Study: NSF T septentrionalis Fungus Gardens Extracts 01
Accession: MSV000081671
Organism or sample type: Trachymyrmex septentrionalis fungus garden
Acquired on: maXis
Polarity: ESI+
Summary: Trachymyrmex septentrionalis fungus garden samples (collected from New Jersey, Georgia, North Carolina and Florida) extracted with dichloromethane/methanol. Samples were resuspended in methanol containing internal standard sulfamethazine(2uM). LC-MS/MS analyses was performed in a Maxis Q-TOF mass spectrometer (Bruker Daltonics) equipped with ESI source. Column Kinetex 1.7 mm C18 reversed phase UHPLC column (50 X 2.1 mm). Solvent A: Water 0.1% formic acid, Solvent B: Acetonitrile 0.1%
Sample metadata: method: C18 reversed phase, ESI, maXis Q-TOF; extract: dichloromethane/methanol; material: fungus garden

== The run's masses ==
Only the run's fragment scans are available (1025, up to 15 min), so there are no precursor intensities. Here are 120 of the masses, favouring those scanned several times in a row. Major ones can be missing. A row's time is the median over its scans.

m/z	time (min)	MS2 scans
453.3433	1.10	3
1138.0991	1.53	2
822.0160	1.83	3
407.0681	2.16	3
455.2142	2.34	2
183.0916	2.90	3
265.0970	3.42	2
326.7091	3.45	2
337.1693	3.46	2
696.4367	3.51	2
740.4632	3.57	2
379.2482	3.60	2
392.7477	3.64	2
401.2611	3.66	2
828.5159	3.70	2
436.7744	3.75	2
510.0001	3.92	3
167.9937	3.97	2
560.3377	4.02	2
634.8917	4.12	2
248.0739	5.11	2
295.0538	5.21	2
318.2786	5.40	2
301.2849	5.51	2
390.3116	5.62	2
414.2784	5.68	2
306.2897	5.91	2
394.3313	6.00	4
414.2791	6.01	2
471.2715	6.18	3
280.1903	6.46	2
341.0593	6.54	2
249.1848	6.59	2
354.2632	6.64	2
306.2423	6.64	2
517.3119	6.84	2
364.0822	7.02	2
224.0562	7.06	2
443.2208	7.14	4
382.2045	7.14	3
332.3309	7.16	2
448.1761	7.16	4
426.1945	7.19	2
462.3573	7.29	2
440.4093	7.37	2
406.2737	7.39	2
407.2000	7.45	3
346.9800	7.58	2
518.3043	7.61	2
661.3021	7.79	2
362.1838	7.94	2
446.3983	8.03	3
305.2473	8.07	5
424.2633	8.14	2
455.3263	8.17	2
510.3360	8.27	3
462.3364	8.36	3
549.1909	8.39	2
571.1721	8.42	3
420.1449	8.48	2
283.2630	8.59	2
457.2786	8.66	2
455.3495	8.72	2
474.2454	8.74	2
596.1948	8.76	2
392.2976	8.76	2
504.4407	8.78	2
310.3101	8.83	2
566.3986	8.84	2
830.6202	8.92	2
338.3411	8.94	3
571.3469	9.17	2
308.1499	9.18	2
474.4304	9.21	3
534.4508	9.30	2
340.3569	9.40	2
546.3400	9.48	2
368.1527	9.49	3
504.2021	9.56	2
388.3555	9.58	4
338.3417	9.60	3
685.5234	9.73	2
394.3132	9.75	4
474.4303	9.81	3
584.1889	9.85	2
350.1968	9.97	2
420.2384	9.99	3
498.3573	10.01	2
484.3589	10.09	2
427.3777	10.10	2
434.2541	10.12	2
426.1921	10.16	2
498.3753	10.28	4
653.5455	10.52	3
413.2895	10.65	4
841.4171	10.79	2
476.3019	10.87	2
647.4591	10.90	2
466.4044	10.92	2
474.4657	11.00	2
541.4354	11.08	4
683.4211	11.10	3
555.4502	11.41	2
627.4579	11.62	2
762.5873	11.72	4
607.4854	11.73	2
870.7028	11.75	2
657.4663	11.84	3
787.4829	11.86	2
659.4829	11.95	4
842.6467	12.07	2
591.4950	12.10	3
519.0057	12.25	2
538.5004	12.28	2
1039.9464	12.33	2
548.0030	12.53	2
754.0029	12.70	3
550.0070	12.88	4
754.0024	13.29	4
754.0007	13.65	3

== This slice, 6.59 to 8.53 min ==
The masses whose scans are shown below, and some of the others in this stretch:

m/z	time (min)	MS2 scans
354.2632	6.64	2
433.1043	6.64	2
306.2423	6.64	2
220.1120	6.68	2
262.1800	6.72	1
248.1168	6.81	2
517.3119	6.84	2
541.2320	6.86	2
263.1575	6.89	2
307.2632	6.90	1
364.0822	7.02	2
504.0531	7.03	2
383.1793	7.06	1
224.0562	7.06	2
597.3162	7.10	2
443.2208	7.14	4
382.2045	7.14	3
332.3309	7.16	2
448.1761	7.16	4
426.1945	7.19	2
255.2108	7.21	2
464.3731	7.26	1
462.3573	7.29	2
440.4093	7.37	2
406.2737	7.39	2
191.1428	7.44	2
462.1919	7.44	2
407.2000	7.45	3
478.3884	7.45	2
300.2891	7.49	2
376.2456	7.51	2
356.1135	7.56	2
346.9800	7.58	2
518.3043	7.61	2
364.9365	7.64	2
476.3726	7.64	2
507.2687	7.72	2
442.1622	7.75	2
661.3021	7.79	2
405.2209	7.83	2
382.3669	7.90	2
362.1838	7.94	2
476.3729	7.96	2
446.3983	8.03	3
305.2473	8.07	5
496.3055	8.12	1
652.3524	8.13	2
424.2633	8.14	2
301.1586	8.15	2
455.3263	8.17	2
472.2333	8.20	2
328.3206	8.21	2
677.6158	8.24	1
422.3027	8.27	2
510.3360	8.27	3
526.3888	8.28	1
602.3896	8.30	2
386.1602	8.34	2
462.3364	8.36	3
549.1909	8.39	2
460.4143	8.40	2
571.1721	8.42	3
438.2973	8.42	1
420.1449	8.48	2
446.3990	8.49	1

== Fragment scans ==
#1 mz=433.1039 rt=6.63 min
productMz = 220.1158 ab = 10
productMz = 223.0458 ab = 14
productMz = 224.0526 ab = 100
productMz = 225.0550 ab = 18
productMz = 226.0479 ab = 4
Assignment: Ranked ion formulas (unconfirmed): C18H22N2NaO7S+, score 0.18.

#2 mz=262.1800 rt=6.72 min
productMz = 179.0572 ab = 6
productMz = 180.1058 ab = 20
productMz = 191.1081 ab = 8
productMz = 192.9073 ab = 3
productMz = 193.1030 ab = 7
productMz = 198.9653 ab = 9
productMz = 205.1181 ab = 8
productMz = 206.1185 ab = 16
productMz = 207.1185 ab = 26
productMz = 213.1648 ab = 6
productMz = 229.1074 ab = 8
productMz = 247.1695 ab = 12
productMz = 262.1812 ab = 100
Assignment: Ion formula probably C16H24NO2+. This scan alone may not settle the call.

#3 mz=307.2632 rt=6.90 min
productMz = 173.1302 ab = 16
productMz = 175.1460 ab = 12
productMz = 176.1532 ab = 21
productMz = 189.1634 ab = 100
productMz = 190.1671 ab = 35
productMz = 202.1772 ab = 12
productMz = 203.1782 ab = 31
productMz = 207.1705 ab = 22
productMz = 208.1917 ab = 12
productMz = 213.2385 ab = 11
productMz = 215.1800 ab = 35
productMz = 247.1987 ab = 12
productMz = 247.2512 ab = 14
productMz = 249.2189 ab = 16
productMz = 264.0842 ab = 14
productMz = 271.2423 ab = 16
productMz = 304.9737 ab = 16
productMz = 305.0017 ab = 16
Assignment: The ion is C20H35O2+. Some main peaks are unassigned, so the spectrum may be mixed.

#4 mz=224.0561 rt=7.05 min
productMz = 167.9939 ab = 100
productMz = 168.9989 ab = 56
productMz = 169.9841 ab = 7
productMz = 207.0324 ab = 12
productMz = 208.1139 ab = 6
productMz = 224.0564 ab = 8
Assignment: C11H14NS2+; most likely C11H13NS2 as [M+H]+. No structure assigned.
Chance of each structure for C11H13NS2 [M+H]+:
2-tert-butylsulfanyl-1,3-benzothiazole, CC(C)(C)Sc1nc2ccccc2s1 0.20
Butylcaptax, CCCCSc1nc2ccccc2s1 0.07
2-butan-2-ylsulfanyl-1,3-benzothiazole, CCC(C)Sc1nc2ccccc2s1 0.03
none of these 0.70
Peaks:
167.9939 C7H6NS2+ loss of C4H8
224.0564 C11H14NS2+ precursor

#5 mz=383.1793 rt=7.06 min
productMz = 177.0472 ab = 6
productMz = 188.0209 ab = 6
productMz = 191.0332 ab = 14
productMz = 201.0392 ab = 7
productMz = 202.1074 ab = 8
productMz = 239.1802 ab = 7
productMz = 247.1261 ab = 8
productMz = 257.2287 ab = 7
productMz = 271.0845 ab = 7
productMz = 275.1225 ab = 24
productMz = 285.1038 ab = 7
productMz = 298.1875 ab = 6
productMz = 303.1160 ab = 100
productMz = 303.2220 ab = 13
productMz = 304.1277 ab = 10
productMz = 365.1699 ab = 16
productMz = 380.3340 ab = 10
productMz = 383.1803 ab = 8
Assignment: Losses from the precursor: H2O to 365.1699, SO3 to 303.2220.

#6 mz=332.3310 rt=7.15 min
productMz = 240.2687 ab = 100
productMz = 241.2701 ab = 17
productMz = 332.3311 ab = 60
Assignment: [M]+ of C23H42N: Benzyl-dimethyl-tetradecylammonium, CCCCCCCCCCCCCC[N+](C)(C)Cc1ccccc1, or an isomer much like it.
Peaks:
240.2687 C16H34N+ loss of C7H8
332.3311 C23H42N+ precursor

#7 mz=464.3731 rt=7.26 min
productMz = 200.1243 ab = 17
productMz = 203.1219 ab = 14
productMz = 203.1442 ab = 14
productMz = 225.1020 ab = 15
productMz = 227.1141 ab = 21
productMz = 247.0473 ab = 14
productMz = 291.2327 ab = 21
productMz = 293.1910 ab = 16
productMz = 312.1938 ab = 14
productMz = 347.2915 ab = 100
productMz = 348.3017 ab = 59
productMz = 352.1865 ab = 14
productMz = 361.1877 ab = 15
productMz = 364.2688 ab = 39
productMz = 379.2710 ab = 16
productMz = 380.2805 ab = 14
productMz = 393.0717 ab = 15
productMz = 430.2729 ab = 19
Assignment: Ion formula probably C28H50NO4+.

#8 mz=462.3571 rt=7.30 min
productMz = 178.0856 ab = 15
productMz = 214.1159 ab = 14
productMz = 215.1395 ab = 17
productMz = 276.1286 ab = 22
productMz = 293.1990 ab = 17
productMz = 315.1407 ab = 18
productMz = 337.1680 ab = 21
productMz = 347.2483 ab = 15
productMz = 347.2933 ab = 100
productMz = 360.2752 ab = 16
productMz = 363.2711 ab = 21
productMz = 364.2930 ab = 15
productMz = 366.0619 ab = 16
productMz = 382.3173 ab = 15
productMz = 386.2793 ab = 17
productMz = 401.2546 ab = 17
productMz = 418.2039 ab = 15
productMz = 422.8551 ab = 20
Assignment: Ion formula probably C28H48NO4+. Some main peaks are unassigned, so the spectrum may be mixed.

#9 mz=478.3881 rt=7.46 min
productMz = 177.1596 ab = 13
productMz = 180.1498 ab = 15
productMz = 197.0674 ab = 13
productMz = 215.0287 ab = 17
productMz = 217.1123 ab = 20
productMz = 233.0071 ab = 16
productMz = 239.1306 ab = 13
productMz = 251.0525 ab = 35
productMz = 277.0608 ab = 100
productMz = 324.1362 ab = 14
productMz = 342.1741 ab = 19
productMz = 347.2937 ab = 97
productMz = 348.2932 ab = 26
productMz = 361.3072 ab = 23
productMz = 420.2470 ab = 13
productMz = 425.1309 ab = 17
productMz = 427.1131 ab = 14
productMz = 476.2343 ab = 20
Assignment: Ion formula probably C29H52NO4+. Some main peaks are unassigned, so the spectrum may be mixed.

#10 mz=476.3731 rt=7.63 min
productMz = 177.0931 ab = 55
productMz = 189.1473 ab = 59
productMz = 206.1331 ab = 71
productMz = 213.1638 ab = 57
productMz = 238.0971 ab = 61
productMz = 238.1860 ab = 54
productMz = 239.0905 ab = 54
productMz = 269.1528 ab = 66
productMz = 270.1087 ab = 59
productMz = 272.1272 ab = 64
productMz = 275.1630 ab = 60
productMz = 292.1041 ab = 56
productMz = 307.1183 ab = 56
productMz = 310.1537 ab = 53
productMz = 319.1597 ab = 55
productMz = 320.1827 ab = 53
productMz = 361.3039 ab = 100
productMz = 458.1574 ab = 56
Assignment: Ion formula probably C29H50NO4+. Some main peaks are unassigned, so the spectrum may be mixed.

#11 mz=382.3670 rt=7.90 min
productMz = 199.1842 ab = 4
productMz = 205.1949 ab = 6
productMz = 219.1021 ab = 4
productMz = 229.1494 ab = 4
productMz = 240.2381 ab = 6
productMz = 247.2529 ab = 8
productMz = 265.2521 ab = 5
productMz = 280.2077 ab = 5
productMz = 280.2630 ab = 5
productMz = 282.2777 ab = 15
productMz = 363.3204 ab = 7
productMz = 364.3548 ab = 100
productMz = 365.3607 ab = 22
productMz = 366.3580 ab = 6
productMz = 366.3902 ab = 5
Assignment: C24H48NO2+; most likely C24H47NO2 as [M+H]+. No structure assigned.

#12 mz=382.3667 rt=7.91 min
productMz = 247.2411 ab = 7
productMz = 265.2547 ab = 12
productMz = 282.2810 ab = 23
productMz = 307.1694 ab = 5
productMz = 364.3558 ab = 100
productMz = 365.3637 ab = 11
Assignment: The ion is C24H48NO2+.
Peaks:
364.3558 C24H46NO+ loss of H2O

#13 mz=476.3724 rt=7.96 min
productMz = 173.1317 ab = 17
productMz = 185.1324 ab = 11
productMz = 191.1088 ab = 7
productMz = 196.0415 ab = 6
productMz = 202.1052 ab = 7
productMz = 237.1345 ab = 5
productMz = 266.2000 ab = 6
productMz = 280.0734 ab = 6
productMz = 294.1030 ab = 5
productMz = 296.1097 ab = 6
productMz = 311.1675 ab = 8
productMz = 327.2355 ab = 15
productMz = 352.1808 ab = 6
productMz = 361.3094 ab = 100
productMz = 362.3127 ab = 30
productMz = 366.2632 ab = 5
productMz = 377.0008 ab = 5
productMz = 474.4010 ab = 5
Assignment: The ion is C29H50NO4+.
Peaks:
173.1317 C13H17+
185.1324 C14H17+
361.3094 C24H41O2+
366.2632 C21H36NO4+

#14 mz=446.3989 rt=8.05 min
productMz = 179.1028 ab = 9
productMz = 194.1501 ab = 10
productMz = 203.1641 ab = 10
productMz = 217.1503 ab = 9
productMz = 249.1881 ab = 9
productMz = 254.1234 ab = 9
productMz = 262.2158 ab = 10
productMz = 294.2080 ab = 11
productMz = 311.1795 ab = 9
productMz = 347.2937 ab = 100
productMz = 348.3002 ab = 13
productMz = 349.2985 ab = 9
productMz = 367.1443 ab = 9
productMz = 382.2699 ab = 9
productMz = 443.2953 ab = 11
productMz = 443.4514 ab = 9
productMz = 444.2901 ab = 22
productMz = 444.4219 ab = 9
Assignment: Ion formula probably C29H52NO2+.
Peaks:
262.2158 C17H28NO+
347.2937 C23H39O2+ loss of C6H13N

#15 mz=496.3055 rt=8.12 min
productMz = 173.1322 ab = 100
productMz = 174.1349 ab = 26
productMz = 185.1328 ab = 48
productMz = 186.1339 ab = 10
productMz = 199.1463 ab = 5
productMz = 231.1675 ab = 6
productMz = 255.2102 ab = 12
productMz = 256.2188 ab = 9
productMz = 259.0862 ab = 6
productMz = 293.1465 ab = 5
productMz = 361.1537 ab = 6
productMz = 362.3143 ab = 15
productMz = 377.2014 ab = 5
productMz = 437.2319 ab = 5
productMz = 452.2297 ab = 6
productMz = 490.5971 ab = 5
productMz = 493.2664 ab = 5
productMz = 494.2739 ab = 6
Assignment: Ion formula probably C30H42NO5+.
Peaks:
173.1322 C13H17+
185.1328 C14H17+
255.2102 C19H27+
437.2319 C27H33O5+ loss of C3H9N

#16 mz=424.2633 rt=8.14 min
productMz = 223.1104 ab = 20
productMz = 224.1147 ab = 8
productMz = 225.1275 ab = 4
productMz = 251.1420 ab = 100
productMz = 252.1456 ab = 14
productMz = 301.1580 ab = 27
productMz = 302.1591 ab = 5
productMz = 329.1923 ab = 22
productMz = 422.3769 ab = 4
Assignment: C30H34NO+; most likely C30H30O as [M+NH4]+. No structure assigned.
Chance of each structure for C30H30O [M+NH4]+:
2,4,6-tris(1-phenylethyl)phenol, CC(c1ccccc1)c1cc(C(C)c2ccccc2)c(O)c(C(C)c2ccccc2)c1 0.29
2,3,6-tris(1-phenylethyl)phenol, CC(c1ccccc1)c1ccc(C(C)c2ccccc2)c(C(C)c2ccccc2)c1O 0.08
2,4,5-tris(1-phenylethyl)phenol, CC(c1ccccc1)c1cc(C(C)c2ccccc2)c(C(C)c2ccccc2)cc1O 0.07
none of these 0.56
Peaks:
225.1275 C16H17O+
251.1420 C18H19O+
301.1580 C22H21O+

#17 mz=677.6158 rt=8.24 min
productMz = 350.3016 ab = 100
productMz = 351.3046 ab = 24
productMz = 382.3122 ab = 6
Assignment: Ion formula probably C40H82N2NaO4+.
Peaks:
350.3016 C20H41NNaO2+

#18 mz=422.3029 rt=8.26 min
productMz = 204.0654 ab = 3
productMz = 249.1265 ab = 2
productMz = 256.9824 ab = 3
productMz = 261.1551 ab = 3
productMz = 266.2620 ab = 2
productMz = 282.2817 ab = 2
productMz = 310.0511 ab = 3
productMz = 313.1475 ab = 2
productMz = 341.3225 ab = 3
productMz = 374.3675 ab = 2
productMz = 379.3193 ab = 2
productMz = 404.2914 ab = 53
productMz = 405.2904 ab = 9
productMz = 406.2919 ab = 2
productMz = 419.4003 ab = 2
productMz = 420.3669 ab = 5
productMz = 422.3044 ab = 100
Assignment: Losses from the precursor: H2O to 404.2914. Ranked ion formulas (unconfirmed): C21H45NO5P+, score 0.28.

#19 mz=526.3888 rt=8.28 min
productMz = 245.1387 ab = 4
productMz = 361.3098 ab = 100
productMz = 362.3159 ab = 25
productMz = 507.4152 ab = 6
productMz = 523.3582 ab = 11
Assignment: Ion formula probably C33H52NO4+.
Peaks:
361.3098 C24H41O2+

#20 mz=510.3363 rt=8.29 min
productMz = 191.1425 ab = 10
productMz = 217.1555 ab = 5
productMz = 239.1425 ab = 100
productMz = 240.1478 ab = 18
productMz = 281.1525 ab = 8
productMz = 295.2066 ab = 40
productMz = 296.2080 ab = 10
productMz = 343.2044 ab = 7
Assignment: C35H44NO2+; most likely C35H40O2 as [M+NH4]+. No structure assigned.
Peaks:
191.1425 C13H19O+
239.1425 C17H19O+
281.1525 C19H21O2+
295.2066 C21H27O+
343.2044 C25H27O+

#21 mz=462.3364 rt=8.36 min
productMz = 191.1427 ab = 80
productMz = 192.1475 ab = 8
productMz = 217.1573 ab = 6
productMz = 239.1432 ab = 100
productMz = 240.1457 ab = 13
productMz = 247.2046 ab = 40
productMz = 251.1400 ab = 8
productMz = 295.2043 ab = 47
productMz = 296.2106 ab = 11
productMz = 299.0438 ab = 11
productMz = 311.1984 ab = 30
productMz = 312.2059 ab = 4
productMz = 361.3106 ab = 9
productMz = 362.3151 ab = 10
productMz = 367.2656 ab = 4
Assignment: C31H44NO2+; most likely C31H40O2 as [M+NH4]+. No structure assigned.
Peaks:
191.1427 C13H19O+
239.1432 C17H19O+
247.2046 C17H27O+
295.2043 C21H27O+

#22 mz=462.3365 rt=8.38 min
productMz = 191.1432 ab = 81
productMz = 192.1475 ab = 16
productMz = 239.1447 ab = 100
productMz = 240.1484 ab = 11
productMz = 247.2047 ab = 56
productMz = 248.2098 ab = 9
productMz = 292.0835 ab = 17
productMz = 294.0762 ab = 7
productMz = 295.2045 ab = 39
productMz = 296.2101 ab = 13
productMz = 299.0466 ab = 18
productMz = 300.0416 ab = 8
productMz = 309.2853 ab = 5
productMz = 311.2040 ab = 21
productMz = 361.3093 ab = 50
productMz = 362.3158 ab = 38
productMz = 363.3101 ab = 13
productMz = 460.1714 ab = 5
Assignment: Ion formula probably C31H44NO2+. This scan alone may not settle the call.

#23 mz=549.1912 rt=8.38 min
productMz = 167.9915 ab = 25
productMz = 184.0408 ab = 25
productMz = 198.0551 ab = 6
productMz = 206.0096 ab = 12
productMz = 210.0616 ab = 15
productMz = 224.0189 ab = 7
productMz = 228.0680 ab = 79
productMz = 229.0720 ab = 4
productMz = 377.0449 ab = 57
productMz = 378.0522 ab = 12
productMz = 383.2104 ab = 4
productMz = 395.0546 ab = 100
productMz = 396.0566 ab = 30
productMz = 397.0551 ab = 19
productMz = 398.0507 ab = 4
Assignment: Ion formula probably C27H37N2O4S3+.
Peaks:
198.0551 C12H8NO2+
206.0096 C10H8NS2+
210.0616 C7H16NO2S2+
224.0189 C10H10NOS2+
377.0449 C17H17N2O2S3+
378.0522 C17H18N2O2S3+•
395.0546 C17H19N2O3S3+

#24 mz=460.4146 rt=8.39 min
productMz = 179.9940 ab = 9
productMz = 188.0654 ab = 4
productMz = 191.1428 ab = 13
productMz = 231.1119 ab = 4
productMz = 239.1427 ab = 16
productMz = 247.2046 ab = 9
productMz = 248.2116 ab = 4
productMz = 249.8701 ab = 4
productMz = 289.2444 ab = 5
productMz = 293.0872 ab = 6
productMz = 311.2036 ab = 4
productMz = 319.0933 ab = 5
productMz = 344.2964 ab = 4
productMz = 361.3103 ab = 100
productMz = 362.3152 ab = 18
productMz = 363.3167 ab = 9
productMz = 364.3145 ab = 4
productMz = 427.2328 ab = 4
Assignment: Ion formula probably C30H54NO2+.
Peaks:
191.1428 C13H19O+
247.2046 C17H27O+
361.3103 C24H41O2+ loss of C6H13N

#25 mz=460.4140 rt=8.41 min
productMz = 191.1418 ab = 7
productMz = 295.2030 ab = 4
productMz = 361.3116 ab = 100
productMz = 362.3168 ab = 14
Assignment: Ion formula probably C30H54NO2+.
Peaks:
361.3116 C24H41O2+ loss of C6H13N

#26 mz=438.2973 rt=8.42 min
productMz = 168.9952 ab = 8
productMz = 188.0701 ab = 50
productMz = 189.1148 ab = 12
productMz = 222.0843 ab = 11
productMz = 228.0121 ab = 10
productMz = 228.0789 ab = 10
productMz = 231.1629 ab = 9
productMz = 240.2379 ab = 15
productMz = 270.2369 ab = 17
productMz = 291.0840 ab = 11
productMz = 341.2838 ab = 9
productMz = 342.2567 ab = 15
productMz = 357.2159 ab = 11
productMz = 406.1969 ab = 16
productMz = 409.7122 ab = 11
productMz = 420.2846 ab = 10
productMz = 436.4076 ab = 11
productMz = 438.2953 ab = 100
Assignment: The ion is C26H41NNaO3+. Another ion of the same compound would help confirm this.

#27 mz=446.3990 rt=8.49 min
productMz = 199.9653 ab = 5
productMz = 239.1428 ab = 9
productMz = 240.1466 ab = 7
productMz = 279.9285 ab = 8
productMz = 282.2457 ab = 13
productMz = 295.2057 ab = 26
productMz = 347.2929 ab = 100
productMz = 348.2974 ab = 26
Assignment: Ion formula probably C29H52NO2+.
Peaks:
347.2929 C23H39O2+ loss of C6H13N

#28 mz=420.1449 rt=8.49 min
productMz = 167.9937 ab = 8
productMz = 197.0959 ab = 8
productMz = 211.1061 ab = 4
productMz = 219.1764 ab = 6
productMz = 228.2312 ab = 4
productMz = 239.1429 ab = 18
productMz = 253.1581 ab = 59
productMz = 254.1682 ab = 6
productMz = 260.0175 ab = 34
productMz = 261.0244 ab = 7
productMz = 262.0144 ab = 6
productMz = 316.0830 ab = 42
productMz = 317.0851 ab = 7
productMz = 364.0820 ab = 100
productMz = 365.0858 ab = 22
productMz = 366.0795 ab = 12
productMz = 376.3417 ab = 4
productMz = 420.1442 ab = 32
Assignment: Ion formula probably C25H26NOS2+.
Peaks:
167.9937 C7H6NS2+
197.0959 C14H13O+
239.1429 C17H19O+
253.1581 C18H21O+
316.0830 C17H18NOS2+
364.0820 C21H18NOS2+ loss of C4H8
420.1442 C25H26NOS2+ precursor

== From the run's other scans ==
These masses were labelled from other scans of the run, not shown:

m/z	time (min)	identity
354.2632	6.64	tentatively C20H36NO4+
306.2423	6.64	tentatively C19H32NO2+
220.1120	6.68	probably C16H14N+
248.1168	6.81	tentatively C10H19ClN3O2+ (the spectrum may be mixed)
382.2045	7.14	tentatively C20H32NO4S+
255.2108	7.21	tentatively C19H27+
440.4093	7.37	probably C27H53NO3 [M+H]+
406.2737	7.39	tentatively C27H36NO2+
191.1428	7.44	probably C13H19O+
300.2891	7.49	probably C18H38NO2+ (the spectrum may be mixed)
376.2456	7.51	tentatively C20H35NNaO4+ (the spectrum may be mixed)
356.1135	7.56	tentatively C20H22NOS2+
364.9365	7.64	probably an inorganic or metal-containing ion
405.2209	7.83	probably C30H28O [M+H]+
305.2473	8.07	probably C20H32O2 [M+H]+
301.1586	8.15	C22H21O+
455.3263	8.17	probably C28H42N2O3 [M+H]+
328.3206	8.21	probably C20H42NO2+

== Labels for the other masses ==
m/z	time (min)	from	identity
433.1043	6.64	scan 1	unknown
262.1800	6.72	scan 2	tentatively C16H24NO2+
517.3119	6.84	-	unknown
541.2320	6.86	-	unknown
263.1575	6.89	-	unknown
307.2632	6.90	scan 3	probably C20H35O2+ (the spectrum may be mixed)
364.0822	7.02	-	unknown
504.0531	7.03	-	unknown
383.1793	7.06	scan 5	unknown
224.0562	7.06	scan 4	probably C11H13NS2 [M+H]+
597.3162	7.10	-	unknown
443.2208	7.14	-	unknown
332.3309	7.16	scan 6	Benzyl-dimethyl-tetradecylammonium or an isomer, C23H42N [M]+, usually a lab contaminant
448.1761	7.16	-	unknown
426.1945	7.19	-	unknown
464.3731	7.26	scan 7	tentatively C28H50NO4+
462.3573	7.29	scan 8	tentatively C28H48NO4+ (the spectrum may be mixed)
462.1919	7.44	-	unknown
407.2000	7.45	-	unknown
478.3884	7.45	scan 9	tentatively C29H52NO4+ (the spectrum may be mixed)
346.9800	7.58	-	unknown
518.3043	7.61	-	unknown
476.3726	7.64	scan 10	tentatively C29H50NO4+ (the spectrum may be mixed)
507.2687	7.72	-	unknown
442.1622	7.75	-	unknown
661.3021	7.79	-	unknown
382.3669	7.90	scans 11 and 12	probably C24H47NO2 [M+H]+
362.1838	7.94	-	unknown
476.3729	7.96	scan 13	C29H50NO4+
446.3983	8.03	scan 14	tentatively C29H52NO2+
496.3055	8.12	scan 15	tentatively C30H42NO5+
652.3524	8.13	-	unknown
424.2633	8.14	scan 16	probably C30H30O [M+NH4]+
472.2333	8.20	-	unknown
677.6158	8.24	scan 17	tentatively C40H82N2NaO4+
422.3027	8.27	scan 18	unknown
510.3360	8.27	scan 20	probably C35H40O2 [M+NH4]+
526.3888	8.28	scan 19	tentatively C33H52NO4+
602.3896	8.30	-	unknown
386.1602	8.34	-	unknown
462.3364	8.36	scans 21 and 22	probably C31H40O2 [M+NH4]+
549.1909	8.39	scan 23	tentatively C27H37N2O4S3+
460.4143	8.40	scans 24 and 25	tentatively C30H54NO2+
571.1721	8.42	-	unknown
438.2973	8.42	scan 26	probably C26H41NNaO3+
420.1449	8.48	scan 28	tentatively C25H26NOS2+
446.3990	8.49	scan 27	tentatively C29H52NO2+